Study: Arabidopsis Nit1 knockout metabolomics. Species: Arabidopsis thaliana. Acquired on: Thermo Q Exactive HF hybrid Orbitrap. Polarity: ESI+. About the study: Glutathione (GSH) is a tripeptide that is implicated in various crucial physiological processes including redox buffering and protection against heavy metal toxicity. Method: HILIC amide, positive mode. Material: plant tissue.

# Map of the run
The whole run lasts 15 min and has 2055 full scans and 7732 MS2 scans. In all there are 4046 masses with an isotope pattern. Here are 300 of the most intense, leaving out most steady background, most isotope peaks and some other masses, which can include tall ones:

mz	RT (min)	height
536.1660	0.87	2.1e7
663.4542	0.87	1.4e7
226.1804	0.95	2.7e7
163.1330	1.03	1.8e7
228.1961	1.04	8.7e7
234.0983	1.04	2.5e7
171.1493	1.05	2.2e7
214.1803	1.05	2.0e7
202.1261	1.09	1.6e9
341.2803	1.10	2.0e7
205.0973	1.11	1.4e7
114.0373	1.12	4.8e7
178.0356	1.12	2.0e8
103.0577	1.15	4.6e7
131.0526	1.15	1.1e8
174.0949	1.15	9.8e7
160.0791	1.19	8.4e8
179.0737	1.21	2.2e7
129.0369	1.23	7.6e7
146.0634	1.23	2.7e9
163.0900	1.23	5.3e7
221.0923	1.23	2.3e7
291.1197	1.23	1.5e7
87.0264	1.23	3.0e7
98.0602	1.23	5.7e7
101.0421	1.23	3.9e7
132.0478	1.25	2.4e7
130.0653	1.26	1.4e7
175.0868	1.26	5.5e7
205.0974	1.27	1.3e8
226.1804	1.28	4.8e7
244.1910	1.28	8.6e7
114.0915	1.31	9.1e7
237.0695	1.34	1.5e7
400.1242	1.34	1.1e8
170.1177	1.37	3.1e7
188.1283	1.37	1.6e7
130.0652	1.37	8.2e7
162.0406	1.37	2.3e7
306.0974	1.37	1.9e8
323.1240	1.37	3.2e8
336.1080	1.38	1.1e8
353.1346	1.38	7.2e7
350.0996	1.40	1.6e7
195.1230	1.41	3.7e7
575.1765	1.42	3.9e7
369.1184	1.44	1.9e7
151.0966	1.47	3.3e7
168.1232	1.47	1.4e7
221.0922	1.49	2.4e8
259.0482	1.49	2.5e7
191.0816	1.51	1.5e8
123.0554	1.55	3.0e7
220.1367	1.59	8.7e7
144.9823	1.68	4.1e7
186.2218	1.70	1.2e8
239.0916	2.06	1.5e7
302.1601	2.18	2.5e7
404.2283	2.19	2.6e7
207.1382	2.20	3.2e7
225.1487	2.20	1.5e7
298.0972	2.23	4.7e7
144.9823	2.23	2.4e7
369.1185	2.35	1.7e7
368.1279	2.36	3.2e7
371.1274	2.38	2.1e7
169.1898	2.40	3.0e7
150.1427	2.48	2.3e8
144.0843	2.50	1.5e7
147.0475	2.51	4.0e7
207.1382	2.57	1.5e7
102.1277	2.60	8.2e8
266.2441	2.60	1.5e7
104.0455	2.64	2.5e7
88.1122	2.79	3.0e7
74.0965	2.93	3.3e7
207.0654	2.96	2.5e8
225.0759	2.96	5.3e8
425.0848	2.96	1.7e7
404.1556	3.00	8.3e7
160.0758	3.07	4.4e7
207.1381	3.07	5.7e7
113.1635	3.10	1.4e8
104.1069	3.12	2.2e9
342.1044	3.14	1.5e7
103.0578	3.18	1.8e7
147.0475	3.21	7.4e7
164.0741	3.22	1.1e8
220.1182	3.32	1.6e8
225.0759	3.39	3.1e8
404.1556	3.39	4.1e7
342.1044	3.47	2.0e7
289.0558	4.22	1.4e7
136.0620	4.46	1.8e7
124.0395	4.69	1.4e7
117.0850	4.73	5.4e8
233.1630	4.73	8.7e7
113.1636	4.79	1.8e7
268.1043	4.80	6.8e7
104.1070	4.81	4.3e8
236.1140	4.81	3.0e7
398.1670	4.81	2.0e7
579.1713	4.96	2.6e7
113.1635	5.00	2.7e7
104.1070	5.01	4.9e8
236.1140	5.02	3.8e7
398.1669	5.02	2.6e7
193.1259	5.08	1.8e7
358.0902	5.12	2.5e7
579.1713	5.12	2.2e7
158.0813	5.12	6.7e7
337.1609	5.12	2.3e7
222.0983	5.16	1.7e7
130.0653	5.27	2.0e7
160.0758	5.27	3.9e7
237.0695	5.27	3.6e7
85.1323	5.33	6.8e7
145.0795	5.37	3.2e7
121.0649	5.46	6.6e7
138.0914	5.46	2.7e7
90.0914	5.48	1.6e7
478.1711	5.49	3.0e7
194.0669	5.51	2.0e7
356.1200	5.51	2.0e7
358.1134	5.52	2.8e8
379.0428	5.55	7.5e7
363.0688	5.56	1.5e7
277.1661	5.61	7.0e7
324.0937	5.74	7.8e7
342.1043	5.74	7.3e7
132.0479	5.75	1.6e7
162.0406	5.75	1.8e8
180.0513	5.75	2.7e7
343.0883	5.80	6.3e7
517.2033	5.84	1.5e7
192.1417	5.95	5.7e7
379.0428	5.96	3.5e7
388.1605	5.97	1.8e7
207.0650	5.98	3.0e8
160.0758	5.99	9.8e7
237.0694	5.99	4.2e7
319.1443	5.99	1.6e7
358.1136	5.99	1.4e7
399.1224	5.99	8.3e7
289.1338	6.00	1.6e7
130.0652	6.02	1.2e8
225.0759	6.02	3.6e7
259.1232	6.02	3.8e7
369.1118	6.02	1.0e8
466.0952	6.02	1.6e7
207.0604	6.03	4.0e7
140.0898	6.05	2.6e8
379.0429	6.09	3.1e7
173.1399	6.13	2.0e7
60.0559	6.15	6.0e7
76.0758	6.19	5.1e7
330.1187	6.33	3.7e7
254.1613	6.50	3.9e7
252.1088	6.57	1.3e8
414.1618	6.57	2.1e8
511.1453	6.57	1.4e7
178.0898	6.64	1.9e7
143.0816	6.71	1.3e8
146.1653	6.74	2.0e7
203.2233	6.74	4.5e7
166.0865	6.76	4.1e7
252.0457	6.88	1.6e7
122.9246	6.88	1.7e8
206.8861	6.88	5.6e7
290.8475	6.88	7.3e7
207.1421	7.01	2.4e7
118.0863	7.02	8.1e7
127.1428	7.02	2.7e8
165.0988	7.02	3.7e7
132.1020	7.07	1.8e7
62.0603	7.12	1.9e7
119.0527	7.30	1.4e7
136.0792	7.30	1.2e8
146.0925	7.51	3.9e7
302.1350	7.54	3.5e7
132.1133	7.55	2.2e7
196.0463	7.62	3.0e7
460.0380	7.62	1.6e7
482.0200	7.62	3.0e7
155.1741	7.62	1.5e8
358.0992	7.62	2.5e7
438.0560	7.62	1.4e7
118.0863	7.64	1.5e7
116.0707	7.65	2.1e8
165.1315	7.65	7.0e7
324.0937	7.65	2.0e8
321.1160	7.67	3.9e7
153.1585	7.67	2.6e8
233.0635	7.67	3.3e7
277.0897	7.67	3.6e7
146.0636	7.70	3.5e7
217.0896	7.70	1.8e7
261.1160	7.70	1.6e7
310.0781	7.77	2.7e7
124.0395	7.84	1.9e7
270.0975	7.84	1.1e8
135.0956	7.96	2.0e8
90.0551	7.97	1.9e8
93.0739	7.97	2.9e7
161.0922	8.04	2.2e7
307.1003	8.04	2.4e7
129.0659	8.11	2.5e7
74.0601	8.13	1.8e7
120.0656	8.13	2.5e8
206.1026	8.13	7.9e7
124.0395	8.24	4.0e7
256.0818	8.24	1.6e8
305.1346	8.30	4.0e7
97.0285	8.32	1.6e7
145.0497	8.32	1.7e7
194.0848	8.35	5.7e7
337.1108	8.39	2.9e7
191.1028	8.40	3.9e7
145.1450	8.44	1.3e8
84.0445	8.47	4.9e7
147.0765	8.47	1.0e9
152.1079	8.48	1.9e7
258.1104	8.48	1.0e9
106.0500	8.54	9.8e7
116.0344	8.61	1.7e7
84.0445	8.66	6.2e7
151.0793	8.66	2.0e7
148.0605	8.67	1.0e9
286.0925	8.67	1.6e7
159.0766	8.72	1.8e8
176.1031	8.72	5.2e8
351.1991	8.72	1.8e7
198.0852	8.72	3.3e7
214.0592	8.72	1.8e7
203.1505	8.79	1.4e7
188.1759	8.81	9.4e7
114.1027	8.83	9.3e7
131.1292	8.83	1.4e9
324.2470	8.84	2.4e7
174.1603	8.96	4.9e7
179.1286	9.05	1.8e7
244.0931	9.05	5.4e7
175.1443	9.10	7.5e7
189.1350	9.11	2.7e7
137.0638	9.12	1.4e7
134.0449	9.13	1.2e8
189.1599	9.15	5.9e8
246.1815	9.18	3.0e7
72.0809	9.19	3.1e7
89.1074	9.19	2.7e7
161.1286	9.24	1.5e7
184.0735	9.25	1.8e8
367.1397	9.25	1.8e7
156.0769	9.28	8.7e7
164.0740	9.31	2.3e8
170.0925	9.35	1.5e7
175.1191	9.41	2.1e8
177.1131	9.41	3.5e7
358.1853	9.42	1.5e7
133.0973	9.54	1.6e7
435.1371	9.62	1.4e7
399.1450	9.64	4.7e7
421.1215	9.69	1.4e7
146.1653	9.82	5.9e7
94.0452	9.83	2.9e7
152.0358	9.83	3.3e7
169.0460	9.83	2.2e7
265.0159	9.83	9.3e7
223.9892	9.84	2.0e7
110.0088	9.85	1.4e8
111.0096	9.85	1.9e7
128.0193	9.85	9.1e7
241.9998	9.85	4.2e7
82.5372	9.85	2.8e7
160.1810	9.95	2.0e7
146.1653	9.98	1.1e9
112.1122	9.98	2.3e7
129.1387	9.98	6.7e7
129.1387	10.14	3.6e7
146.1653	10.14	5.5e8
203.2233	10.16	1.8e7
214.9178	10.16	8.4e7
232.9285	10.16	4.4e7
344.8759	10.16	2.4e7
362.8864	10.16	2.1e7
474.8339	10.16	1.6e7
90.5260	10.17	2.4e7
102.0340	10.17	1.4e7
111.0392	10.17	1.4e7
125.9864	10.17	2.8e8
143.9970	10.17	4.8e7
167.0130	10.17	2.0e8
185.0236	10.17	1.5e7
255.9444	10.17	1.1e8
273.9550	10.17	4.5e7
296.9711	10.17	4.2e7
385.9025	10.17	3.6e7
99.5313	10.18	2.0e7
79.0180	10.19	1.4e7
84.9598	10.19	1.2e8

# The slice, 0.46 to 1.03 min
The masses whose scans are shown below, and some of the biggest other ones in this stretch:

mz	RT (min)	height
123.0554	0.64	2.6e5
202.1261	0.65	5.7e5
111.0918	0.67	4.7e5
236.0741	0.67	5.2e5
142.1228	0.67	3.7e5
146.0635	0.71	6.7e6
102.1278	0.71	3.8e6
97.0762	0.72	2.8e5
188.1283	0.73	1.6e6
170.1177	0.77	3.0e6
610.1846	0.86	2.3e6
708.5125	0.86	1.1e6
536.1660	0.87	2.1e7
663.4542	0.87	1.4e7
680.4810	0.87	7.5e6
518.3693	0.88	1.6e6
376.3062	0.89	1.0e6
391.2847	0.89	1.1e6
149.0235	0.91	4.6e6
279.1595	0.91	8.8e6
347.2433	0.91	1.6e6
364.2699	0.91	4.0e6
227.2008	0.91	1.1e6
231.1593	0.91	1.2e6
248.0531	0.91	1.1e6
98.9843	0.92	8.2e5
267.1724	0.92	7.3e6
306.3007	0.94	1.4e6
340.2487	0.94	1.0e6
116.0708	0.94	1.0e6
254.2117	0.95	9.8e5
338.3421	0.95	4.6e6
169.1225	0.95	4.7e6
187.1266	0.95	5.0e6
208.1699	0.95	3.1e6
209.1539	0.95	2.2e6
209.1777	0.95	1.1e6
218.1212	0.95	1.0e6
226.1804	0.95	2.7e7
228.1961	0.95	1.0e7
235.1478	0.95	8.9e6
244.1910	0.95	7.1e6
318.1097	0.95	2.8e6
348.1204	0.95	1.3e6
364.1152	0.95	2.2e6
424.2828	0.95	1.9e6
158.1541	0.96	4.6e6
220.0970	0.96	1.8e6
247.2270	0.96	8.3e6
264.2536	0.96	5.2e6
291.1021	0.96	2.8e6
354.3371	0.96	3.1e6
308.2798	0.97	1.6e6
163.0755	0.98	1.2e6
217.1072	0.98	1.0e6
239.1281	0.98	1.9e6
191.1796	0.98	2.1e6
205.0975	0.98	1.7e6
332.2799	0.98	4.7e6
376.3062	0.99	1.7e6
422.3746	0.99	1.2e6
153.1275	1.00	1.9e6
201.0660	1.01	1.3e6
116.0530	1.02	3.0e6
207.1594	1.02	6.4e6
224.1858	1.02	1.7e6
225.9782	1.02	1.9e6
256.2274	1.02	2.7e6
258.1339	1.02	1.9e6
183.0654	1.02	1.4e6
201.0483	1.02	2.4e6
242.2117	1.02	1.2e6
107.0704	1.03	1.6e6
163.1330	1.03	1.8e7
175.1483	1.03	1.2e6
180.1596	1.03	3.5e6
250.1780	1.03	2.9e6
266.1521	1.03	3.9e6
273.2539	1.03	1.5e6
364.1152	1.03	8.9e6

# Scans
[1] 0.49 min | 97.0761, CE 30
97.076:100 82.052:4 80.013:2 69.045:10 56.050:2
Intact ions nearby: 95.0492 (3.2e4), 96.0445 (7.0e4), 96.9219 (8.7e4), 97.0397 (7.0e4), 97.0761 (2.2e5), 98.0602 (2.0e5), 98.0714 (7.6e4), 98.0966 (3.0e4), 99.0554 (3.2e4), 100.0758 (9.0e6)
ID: Ion formula C5H9N2+; adduct and structure open.
Candidates, with the chance of each:
  2-ethyl-1H-imidazole, CCc1ncc[nH]1 as [M+H]+ (0.25)
  1,3-dimethylimidazolium, Cn1cc[n+](C)c1 as [M]+ (0.06)
  not listed (0.69)
Assigned peaks:
  56.050 = C3H6N+
  69.045 = C3H5N2+
  97.076 = precursor

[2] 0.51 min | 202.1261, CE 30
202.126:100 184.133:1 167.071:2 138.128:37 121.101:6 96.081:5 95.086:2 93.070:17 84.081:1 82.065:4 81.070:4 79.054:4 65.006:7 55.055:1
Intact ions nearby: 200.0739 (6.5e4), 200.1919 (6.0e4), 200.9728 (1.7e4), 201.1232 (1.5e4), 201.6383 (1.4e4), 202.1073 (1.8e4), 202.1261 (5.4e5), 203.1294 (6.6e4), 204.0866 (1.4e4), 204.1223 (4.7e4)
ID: [M+H]+ of 9-methanesulfinylnonanenitrile (C10H19NOS); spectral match. CS(=O)CCCCCCCCC#N Regioisomers cannot be ruled out by MS2.
Assigned peaks:
  79.054 = C6H7+
  81.070 = C6H9+
  82.065 = C5H8N+ from *CCCCC#N
  93.070 = C7H9+
  95.086 = C7H11+
  96.081 = C6H10N+ from *CCCCCC#N
  121.101 = C9H13+
  138.128 = C9H16N+ from *CCCCCCCCC#N
  202.126 = precursor

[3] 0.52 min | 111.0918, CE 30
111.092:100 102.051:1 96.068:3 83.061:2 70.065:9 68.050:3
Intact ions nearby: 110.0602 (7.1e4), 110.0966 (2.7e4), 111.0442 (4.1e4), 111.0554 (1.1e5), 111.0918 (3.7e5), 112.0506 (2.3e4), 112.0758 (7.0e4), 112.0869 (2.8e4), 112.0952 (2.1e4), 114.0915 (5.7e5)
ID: Ion formula C6H11N2+; adduct and structure open.
Assigned peaks:
  68.050 = C4H6N+
  70.065 = C4H8N+
  83.061 = C4H7N2+
  111.092 = precursor

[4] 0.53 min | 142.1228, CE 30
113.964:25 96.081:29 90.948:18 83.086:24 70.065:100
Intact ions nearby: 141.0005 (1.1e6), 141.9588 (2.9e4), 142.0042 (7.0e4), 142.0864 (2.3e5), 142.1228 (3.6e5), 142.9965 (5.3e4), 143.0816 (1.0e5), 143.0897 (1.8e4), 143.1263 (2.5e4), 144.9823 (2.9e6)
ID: Ion formula C8H16NO+; adduct and structure open.
Candidates for C8H17NO2 [M+H-H2O]+, with the chance of each:
  Pregabalin, CC(C)CC(CN)CC(=O)O (0.14)
  not listed (0.86)
Assigned peaks:
  70.065 = C4H8N+
  83.086 = C6H11+
  96.081 = C6H10N+

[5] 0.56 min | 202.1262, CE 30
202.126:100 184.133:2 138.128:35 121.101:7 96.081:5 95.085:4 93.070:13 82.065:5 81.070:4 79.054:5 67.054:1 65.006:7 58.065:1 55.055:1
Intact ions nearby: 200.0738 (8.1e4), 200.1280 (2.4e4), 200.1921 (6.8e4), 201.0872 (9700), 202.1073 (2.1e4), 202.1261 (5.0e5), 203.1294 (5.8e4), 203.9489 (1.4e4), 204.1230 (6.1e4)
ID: C10H19NOS, seen as [M+H]+. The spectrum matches 9-methanesulfinylnonanenitrile, C(CCCCC#N)CCCS(C)=O (MSI level 2).
Assigned peaks:
  79.054 = C6H7+
  81.070 = C6H9+
  82.065 = C5H8N+ from *CCCCC#N
  93.070 = C7H9+
  95.085 = C7H11+
  96.081 = C6H10N+ from *CCCCCC#N
  121.101 = C9H13+
  138.128 = C9H16N+ from *CCCCCCCCC#N
  202.126 = precursor

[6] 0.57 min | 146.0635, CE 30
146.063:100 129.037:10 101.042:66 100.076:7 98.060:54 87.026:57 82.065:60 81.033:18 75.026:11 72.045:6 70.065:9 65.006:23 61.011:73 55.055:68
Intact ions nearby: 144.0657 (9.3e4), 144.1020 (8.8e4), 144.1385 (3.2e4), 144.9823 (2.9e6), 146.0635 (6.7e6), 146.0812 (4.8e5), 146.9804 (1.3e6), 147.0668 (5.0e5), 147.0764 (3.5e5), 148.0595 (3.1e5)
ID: Ion formula C6H12NOS+; adduct and structure open.
Assigned peaks:
  55.055 = C4H7+
  61.011 = C2H5S+
  65.006 = CH5OS+
  70.065 = C4H8N+
  72.045 = C3H6NO+
  75.026 = C3H7S+
  81.033 = C5H5O+
  82.065 = C5H8N+
  87.026 = C4H7S+
  98.060 = C5H8NO+
  100.076 = C5H10NO+
  101.042 = C5H9S+
  129.037 = C6H9OS+
  146.063 = precursor

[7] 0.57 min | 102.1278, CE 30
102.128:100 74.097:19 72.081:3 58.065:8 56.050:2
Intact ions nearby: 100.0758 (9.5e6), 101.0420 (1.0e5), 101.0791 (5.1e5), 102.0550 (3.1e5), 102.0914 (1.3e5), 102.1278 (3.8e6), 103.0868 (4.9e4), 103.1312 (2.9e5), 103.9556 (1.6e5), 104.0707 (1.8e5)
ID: Ion C6H16N+, likely [M+H]+ of C6H15N; structure open.
Candidates for C6H15N [M+H]+, with the chance of each:
  Triethylamine, CCN(CC)CC (0.45)
  not listed (0.55)
Assigned peaks:
  58.065 = C3H8N+
  72.081 = C4H10N+
  74.097 = C4H12N+
  102.128 = precursor

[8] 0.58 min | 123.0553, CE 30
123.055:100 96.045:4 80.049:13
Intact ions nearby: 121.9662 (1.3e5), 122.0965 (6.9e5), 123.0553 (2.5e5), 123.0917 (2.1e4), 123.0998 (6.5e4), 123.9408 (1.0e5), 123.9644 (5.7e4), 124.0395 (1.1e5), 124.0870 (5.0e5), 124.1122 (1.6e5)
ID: Nicotinamide, NC(=O)c1cccnc1; C6H6N2O, [M+H]+. No standard was run.
Candidates for C6H6N2O [M+H]+, with the chance of each:
  Nicotinamide, NC(=O)c1cccnc1 (0.93)
  Isonicotinamide, NC(=O)c1ccncc1 (0.04)
  not listed (0.03)
Assigned peaks:
  80.049 = C5H6N+
  96.045 = C5H6NO+
  123.055 = precursor

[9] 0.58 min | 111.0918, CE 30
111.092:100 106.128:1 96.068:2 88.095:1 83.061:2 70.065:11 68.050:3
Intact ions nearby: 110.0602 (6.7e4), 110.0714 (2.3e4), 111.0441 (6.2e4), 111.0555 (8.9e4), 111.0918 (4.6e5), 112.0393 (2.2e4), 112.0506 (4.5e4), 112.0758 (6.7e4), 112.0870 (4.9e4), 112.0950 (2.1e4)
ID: Ion formula C6H11N2+; adduct and structure open.
Assigned peaks:
  68.050 = C4H6N+
  70.065 = C4H8N+
  83.061 = C4H7N2+
  111.092 = precursor

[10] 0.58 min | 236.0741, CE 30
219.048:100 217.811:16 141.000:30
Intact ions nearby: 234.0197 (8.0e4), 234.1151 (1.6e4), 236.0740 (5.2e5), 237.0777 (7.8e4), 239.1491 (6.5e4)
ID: Ion formula C12H14NO2S+; adduct and structure open.
Assigned peaks:
  141.000 = C6H5O2S+
  219.048 = C12H11O2S+

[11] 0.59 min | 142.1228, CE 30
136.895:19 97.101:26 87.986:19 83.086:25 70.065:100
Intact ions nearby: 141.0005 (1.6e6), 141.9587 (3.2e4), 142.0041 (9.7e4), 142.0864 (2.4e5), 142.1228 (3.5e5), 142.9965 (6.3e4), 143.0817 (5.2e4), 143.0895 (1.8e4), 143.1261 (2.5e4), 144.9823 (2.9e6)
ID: Ion formula C8H16NO+; adduct and structure open.
Assigned peaks:
  70.065 = C4H8N+
  83.086 = C6H11+
  97.101 = C7H13+

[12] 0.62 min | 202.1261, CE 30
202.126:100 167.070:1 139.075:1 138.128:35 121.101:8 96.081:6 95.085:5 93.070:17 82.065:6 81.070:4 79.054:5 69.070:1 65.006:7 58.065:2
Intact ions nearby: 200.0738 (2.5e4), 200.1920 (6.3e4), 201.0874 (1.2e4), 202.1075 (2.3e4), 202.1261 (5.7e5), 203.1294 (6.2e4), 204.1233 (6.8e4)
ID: 9-methanesulfinylnonanenitrile, C10H19NOS, [M+H]+, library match (level 2). SMILES CS(=O)CCCCCCCCC#N Regioisomers cannot be ruled out by MS2.
Assigned peaks:
  79.054 = C6H7+
  81.070 = C6H9+
  82.065 = C5H8N+ from *CCCCC#N
  93.070 = C7H9+
  95.085 = C7H11+
  96.081 = C6H10N+ from *CCCCCC#N
  121.101 = C9H13+
  138.128 = C9H16N+ from *CCCCCCCCC#N
  202.126 = precursor

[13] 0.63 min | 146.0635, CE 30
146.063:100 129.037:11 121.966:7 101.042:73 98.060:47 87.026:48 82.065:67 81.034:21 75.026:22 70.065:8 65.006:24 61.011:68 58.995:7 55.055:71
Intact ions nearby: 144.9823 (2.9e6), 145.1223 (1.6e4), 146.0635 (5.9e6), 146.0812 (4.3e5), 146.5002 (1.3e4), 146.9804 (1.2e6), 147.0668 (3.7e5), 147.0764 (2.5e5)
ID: Ion formula C6H12NOS+; adduct and structure open.
Assigned peaks:
  55.055 = C4H7+
  58.995 = C2H3S+
  61.011 = C2H5S+
  65.006 = CH5OS+
  70.065 = C4H8N+
  75.026 = C3H7S+
  81.034 = C5H5O+
  82.065 = C5H8N+
  87.026 = C4H7S+
  98.060 = C5H8NO+
  101.042 = C5H9S+
  129.037 = C6H9OS+
  146.063 = precursor

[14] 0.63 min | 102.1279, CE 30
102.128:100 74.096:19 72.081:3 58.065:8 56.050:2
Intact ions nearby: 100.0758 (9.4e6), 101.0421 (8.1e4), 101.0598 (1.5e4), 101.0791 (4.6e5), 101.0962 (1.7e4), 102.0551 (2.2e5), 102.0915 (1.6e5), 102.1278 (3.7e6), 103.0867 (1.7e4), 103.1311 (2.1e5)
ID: Ion C6H16N+, likely [M+H]+ of C6H15N; structure open. Class: Organonitrogen compounds.
Candidates for C6H15N [M+H]+, with the chance of each:
  Triethylamine, CCN(CC)CC (0.45)
  not listed (0.55)
Assigned peaks:
  58.065 = C3H8N+
  72.081 = C4H10N+
  74.096 = C4H12N+
  102.128 = precursor

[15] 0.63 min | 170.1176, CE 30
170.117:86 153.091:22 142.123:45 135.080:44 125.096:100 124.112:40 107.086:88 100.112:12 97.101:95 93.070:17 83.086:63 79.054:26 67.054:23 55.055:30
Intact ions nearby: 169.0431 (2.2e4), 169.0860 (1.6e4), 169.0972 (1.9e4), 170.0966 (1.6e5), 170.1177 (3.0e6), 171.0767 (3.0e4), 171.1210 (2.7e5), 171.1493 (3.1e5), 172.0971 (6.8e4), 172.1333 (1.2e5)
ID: Ion formula C9H16NO2+; adduct and structure open.
Assigned peaks:
  55.055 = C4H7+
  67.054 = C5H7+
  79.054 = C6H7+
  83.086 = C6H11+
  93.070 = C7H9+
  97.101 = C7H13+
  100.112 = C6H14N+
  107.086 = C8H11+
  124.112 = C8H14N+
  125.096 = C8H13O+
  135.080 = C9H11O+
  142.123 = C8H16NO+
  153.091 = C9H13O2+
  170.117 = precursor

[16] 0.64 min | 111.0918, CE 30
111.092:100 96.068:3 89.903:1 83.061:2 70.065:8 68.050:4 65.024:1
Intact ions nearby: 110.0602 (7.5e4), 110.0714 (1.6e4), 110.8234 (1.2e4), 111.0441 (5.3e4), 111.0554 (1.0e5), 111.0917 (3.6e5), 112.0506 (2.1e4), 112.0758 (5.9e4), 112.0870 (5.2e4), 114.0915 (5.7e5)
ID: Ion formula C6H11N2+; adduct and structure open.
Assigned peaks:
  68.050 = C4H6N+
  70.065 = C4H8N+
  83.061 = C4H7N2+
  111.092 = precursor

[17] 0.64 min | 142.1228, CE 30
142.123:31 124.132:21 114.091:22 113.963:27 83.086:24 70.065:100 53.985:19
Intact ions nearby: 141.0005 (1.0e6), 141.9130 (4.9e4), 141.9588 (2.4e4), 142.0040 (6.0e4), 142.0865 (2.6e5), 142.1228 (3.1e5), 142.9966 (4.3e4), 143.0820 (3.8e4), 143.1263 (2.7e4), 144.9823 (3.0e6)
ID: Ion formula C8H16NO+; adduct and structure open.
Candidates for C8H17NO2 [M+H-H2O]+, with the chance of each:
  Pregabalin, CC(C)CC(CN)CC(=O)O (0.14)
  not listed (0.86)
Assigned peaks:
  70.065 = C4H8N+
  83.086 = C6H11+
  114.091 = C6H12NO+
  142.123 = precursor

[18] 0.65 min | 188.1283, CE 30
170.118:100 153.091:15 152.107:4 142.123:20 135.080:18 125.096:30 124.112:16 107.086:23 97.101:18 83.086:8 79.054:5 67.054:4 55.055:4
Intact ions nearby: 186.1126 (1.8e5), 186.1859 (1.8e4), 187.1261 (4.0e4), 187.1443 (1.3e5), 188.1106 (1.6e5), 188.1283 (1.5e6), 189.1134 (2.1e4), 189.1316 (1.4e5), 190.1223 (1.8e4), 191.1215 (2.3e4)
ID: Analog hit: Azelaic acid | O=C(O)CCCCCCCC(=O)O | [M+H]+ | delta -0.9840 | +HN -O. Likely C9H17NO3, observed as [M+H]+. Likely change: O replaced by NH (such as acid to amide). Treat the relationship as a lead only.
Assigned peaks:
  55.055 = C4H7+
  67.054 = C5H7+
  79.054 = C6H7+
  83.086 = C6H11+
  97.101 = C7H13+
  107.086 = C8H11+
  124.112 = C8H14N+
  125.096 = C8H13O+
  135.080 = C9H11O+
  142.123 = C8H16NO+
  152.107 = C9H14NO+
  153.091 = C9H13O2+
  170.118 = C9H16NO2+

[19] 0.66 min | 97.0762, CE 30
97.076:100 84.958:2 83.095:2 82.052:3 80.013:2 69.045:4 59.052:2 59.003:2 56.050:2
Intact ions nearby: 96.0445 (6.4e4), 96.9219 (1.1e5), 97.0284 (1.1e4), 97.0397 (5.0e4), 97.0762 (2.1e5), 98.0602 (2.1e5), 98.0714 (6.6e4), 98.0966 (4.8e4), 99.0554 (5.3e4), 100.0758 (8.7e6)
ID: Ion formula C5H9N2+; adduct and structure open.
Assigned peaks:
  56.050 = C3H6N+
  69.045 = C3H5N2+
  97.076 = precursor

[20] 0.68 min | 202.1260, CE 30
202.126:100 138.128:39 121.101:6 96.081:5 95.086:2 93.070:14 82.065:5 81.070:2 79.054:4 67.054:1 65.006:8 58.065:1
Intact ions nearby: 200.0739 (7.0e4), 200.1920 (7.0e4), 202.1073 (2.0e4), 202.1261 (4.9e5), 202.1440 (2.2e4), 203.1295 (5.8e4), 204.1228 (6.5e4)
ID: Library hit: 9-methanesulfinylnonanenitrile; C10H19NOS; [M+H]+; CS(=O)CCCCCCCCC#N.
Assigned peaks:
  79.054 = C6H7+
  81.070 = C6H9+
  82.065 = C5H8N+ from *CCCCC#N
  93.070 = C7H9+
  95.086 = C7H11+
  96.081 = C6H10N+ from *CCCCCC#N
  121.101 = C9H13+
  138.128 = C9H16N+ from *CCCCCCCCC#N
  202.126 = precursor

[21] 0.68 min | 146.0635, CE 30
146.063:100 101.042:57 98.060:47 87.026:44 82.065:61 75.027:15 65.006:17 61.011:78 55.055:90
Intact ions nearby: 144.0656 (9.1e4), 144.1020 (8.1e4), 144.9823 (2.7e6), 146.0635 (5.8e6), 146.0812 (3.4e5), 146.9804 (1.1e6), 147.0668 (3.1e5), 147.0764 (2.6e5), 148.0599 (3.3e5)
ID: Ion formula C6H12NOS+; adduct and structure open.
Assigned peaks:
  55.055 = C4H7+
  61.011 = C2H5S+
  65.006 = CH5OS+
  75.027 = C3H7S+
  82.065 = C5H8N+
  87.026 = C4H7S+
  98.060 = C5H8NO+
  101.042 = C5H9S+
  146.063 = precursor

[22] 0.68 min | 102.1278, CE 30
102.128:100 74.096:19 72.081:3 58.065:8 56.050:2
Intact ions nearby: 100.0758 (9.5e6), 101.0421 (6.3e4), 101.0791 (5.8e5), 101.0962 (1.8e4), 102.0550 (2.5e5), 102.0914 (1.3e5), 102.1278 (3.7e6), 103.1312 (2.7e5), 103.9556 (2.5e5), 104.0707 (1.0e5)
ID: Ion C6H16N+, likely [M+H]+ of C6H15N; structure open.
Candidates for C6H15N [M+H]+, with the chance of each:
  Triethylamine, CCN(CC)CC (0.45)
  not listed (0.55)
Assigned peaks:
  58.065 = C3H8N+
  72.081 = C4H10N+
  74.096 = C4H12N+
  102.128 = precursor

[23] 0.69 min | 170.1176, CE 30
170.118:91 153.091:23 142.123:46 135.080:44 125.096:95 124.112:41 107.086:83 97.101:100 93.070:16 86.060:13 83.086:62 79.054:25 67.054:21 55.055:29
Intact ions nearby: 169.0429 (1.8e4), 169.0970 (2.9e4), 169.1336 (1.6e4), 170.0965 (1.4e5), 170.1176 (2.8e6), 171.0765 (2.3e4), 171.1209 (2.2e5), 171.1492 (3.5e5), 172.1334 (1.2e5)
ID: Ion formula C9H16NO2+; adduct and structure open.
Assigned peaks:
  55.055 = C4H7+
  67.054 = C5H7+
  79.054 = C6H7+
  83.086 = C6H11+
  86.060 = C4H8NO+
  93.070 = C7H9+
  97.101 = C7H13+
  107.086 = C8H11+
  124.112 = C8H14N+
  125.096 = C8H13O+
  135.080 = C9H11O+
  142.123 = C8H16NO+
  153.091 = C9H13O2+
  170.118 = precursor

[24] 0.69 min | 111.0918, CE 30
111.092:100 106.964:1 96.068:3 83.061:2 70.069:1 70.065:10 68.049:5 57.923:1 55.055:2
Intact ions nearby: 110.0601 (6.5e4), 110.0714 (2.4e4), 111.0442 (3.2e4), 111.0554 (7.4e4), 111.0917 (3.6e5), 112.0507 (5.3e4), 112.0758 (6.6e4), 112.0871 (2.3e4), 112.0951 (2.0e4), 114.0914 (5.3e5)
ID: Ion formula C6H11N2+; adduct and structure open.
Assigned peaks:
  55.055 = C4H7+
  68.049 = C4H6N+
  70.065 = C4H8N+
  83.061 = C4H7N2+
  111.092 = precursor

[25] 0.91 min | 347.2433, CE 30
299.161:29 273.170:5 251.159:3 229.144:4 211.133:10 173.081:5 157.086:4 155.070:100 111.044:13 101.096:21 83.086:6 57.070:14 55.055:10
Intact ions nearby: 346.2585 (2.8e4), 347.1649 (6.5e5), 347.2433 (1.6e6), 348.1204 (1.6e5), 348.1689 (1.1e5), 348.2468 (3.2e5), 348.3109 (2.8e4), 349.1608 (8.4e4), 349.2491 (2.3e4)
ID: Tentatively bis(2-butoxyethyl) hexanedioate, CCCCOCCOC(=O)CCCCC(=O)OCCOCCCC (C18H34O6, [M+H]+).
Candidates for C18H34O6 [M+H]+, with the chance of each:
  bis(2-butoxyethyl) hexanedioate, CCCCOCCOC(=O)CCCCC(=O)OCCOCCCC (0.55)
  bis(2-butan-2-yloxyethyl) hexanedioate, CCC(C)OCCOC(=O)CCCCC(=O)OCCOC(C)CC (0.04)
  6-O-[2-(2-butoxyethoxy)ethyl] 1-O-butyl hexanedioate, CCCCOCCOCCOC(=O)CCCCC(=O)OCCCC (0.03)
  not listed (0.38)
Assigned peaks:
  55.055 = C4H7+
  57.070 = C4H9+
  83.086 = C6H11+
  101.096 = C6H13O+
  111.044 = C6H7O2+
  155.070 = C8H11O3+
  173.081 = C8H13O4+
  229.144 = C12H21O4+
  273.170 = C14H25O5+

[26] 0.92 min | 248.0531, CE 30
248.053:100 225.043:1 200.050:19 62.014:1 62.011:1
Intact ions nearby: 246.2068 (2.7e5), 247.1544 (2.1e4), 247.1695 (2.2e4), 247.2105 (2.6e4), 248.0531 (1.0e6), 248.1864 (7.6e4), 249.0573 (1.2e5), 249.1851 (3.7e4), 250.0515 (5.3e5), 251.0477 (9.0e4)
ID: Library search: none. Formula candidates: C16H10NS+, score 0.34. Mass differences fit CH4S to 200.050.

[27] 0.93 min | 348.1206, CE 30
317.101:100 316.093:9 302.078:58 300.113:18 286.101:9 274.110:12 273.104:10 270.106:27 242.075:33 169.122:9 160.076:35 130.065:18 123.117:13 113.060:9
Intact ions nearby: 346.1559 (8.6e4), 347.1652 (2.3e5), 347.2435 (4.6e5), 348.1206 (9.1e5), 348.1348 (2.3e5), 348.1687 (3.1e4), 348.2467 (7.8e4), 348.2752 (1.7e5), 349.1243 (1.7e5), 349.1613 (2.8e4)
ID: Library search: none. Formula candidates: C17H22N3OS2+, score 0.23. Mass differences fit C2H6O to 302.078. Fragments with one fitting formula: 169.122 C10H17O2+, 130.065 C9H8N+, 123.117 C9H15+, 113.060 C6H9O2+. Possible markers: 130.065 (indole methylene).

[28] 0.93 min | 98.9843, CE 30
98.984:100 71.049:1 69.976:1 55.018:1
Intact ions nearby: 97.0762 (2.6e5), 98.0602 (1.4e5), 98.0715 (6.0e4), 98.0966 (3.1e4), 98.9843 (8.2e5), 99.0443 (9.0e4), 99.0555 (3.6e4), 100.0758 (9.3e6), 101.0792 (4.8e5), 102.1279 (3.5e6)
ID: Ion formula H4O4P+; adduct and structure open. May be an in-source fragment.

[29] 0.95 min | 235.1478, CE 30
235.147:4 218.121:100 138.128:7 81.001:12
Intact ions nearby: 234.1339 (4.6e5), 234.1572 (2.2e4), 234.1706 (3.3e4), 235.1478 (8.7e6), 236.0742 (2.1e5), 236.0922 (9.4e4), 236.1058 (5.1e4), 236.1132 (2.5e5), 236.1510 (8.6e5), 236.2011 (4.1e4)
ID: Tentatively 9-methylsulfonylnonanenitrile, CS(=O)(=O)CCCCCCCCC#N (C10H19NO2S, [M+NH4]+). Class: Sulfonyls.
Candidates for C10H19NO2S [M+NH4]+, with the chance of each:
  9-methylsulfonylnonanenitrile, CS(=O)(=O)CCCCCCCCC#N (0.68)
  not listed (0.32)
Assigned peaks:
  81.001 = CH5O2S+
  138.128 = C9H16N+
  218.121 = C10H20NO2S+
  235.147 = precursor

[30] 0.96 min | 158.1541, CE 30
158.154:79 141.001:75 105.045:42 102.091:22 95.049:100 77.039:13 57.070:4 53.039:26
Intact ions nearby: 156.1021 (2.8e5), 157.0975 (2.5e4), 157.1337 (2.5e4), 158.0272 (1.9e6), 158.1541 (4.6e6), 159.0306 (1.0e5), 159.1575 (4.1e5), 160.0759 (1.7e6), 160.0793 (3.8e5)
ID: Ion C9H20NO+, likely [M+H]+ of C9H19NO; structure open. Much of the strong signal is not assigned to this ion.

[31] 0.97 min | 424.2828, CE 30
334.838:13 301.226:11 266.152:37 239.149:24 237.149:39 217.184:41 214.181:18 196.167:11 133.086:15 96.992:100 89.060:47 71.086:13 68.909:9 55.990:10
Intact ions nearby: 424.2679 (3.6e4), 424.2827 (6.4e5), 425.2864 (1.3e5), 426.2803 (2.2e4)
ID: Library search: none. Formula: undetermined. Fragments with one fitting formula: 133.086 C6H13O3+, 89.060 C4H9O2+, 71.086 C5H11+. Possible markers: 89.060 (polyethylene glycol unit).

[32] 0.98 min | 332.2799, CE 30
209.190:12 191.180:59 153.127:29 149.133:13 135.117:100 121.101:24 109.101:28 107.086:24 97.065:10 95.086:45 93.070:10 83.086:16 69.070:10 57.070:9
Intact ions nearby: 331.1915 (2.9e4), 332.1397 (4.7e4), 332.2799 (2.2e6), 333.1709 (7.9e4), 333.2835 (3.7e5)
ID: Ion C18H38NO4+, likely [M+NH4]+ of C18H34O4; structure open.
Candidates for C18H34O4 [M+NH4]+, with the chance of each:
  CC(C)CC(C)(C#CC(C)(CC(C)C)OCCO)OCCO (0.29)
  not listed (0.71)
Assigned peaks:
  57.070 = C4H9+
  69.070 = C5H9+
  83.086 = C6H11+
  93.070 = C7H9+
  95.086 = C7H11+
  97.065 = C6H9O+
  107.086 = C8H11+
  109.101 = C8H13+
  121.101 = C9H13+
  135.117 = C10H15+
  149.133 = C11H17+
  153.127 = C10H17O+

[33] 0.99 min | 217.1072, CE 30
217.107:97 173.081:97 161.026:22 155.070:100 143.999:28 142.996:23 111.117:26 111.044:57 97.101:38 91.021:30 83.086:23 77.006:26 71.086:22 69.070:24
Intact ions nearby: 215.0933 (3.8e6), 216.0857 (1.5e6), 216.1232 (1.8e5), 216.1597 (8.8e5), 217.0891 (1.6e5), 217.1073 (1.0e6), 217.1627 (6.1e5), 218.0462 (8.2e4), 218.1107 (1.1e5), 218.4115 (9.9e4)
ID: Ion formula probably C10H17O5+.
Assigned peaks:
  69.070 = C5H9+
  71.086 = C5H11+
  83.086 = C6H11+
  97.101 = C7H13+
  111.044 = C6H7O2+
  111.117 = C8H15+
  155.070 = C8H11O3+
  173.081 = C8H13O4+
  217.107 = precursor

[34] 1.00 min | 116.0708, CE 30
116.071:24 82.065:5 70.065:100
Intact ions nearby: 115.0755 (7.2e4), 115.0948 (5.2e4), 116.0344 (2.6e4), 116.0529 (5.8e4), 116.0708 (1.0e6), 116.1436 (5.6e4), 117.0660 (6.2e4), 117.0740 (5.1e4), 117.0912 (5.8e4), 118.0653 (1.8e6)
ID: Ion C5H10NO2+, likely [M+H]+ of C5H9NO2; structure open.
Candidates for C5H9NO2 [M+H]+, with the chance of each:
  Proline, O=C(O)C1CCCN1 (0.19)
  not listed (0.81)
Assigned peaks:
  70.065 = C4H8N+
  116.071 = precursor

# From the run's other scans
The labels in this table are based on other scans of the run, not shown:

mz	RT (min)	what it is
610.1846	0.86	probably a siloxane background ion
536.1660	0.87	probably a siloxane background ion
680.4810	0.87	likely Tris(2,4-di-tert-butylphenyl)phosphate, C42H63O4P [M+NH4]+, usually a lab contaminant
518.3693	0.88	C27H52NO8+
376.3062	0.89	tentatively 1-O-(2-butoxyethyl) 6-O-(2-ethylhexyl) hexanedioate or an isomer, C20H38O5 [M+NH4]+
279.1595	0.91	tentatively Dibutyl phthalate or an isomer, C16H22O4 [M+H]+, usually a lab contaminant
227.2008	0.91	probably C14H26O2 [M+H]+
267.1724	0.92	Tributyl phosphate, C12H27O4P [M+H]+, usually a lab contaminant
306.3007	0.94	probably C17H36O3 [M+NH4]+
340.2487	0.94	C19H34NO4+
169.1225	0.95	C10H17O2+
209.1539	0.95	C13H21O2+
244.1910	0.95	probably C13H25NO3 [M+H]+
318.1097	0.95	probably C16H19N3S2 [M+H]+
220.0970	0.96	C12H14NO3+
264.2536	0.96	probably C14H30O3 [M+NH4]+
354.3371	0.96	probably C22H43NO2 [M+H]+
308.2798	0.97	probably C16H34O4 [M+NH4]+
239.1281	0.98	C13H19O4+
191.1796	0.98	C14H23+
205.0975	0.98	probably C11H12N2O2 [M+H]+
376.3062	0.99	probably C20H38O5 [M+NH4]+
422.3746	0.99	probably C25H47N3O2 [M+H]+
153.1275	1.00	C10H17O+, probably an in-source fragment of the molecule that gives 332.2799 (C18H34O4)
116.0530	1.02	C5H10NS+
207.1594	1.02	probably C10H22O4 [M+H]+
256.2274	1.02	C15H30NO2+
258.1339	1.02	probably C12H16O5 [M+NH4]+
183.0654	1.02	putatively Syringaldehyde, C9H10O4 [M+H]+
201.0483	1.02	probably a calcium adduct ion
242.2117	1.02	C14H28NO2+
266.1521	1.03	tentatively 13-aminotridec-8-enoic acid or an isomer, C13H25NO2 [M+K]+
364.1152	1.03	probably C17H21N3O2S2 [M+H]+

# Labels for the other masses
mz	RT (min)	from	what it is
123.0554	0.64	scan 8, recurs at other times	Nicotinamide, C6H6N2O [M+H]+ (perhaps background, or a peak's tail)
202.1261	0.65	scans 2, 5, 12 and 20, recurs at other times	putatively 9-methanesulfinylnonanenitrile, C10H19NOS [M+H]+ (perhaps background, or a peak's tail)
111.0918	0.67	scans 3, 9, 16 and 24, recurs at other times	C6H11N2+ (perhaps background, or a peak's tail)
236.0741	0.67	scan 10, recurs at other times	C12H14NO2S+ (perhaps background, or a peak's tail)
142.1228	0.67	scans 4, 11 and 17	C8H16NO+
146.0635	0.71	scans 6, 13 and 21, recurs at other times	C6H12NOS+ (perhaps background, or a peak's tail)
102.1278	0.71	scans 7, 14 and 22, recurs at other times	probably C6H15N [M+H]+ (perhaps background, or a peak's tail)
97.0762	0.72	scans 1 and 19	C5H9N2+
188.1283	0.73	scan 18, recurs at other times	probably C9H17NO3 [M+H]+ (perhaps background, or a peak's tail)
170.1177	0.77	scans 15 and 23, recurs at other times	C9H16NO2+ (perhaps background, or a peak's tail)
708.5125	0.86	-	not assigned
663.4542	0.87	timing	probably [M+H]+ of the molecule that gives 680.4810 (likely Tris(2,4-di-tert-butylphenyl)phosphate), usually a lab contaminant
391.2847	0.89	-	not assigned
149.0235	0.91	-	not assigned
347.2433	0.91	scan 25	tentatively bis(2-butoxyethyl) hexanedioate, C18H34O6 [M+H]+, usually a lab contaminant
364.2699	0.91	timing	probably [M+NH4]+ of the molecule that gives 347.2433 (tentatively bis(2-butoxyethyl) hexanedioate), usually a lab contaminant
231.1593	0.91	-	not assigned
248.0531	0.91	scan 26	not assigned
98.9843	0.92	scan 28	probably H4O4P+
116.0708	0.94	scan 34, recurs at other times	probably C5H9NO2 [M+H]+ (perhaps background, or a peak's tail)
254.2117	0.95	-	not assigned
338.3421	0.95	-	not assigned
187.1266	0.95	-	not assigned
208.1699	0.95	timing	probably [M+H-2H2O]+ of the molecule that gives 244.1910 (C13H25NO3)
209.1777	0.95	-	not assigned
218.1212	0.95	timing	probably [M+H]+ of the molecule that gives 235.1478 (tentatively 9-methylsulfonylnonanenitrile)
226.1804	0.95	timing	probably [M+H-H2O]+ of the molecule that gives 244.1910 (C13H25NO3)
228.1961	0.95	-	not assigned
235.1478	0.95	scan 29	tentatively 9-methylsulfonylnonanenitrile, C10H19NO2S [M+NH4]+
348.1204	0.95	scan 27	not assigned
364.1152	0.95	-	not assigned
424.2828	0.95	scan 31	not assigned
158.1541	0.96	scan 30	probably C9H19NO [M+H]+ (the spectrum may be mixed)
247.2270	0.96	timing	probably [M+H]+ of the molecule that gives 264.2536 (C14H30O3)
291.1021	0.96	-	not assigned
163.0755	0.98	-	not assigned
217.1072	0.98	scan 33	tentatively C10H17O5+
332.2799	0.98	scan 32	probably C18H34O4 [M+NH4]+
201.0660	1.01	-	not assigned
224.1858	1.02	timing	probably [M+NH4]+ of the molecule that gives 207.1594 (C10H22O4)
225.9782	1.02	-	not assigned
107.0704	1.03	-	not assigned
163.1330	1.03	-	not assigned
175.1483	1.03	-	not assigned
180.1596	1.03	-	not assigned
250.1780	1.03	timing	probably [M+Na]+ of the molecule that gives 266.1521 (tentatively 13-aminotridec-8-enoic acid or an isomer)
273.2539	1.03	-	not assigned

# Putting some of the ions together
- At 0.87 min, 2 masses probably come from one molecule, likely Tris(2,4-di-tert-butylphenyl)phosphate (C42H63O4P), usually a lab contaminant: 680.4810 [M+NH4]+ and 663.4542 [M+H]+.
- At 0.91 min, 2 masses probably come from one molecule, tentatively bis(2-butoxyethyl) hexanedioate (C18H34O6), usually a lab contaminant: 347.2433 [M+H]+ and 364.2699 [M+NH4]+.
- At 0.95 min, 2 masses probably come from one molecule, tentatively 9-methylsulfonylnonanenitrile (C10H19NO2S): 235.1478 [M+NH4]+ and 218.1212 [M+H]+.
- At 0.95 min, 3 masses probably come from one molecule, C13H25NO3: 244.1910 [M+H]+, 226.1804 [M+H-H2O]+ and 208.1699 [M+H-2H2O]+.
- At 0.96 min, 2 masses probably come from one molecule, C14H30O3: 264.2536 [M+NH4]+ and 247.2270 [M+H]+.
- At 0.98 min, 2 masses probably come from one molecule, C18H34O4: 332.2799 [M+NH4]+ and 153.1275 fragment.
- At 1.02 min, 2 masses probably come from one molecule, C10H22O4: 207.1594 [M+H]+ and 224.1858 [M+NH4]+.
- At 1.03 min, 2 masses probably come from one molecule, tentatively 13-aminotridec-8-enoic acid or an isomer (C13H25NO2): 266.1521 [M+K]+ and 250.1780 [M+Na]+.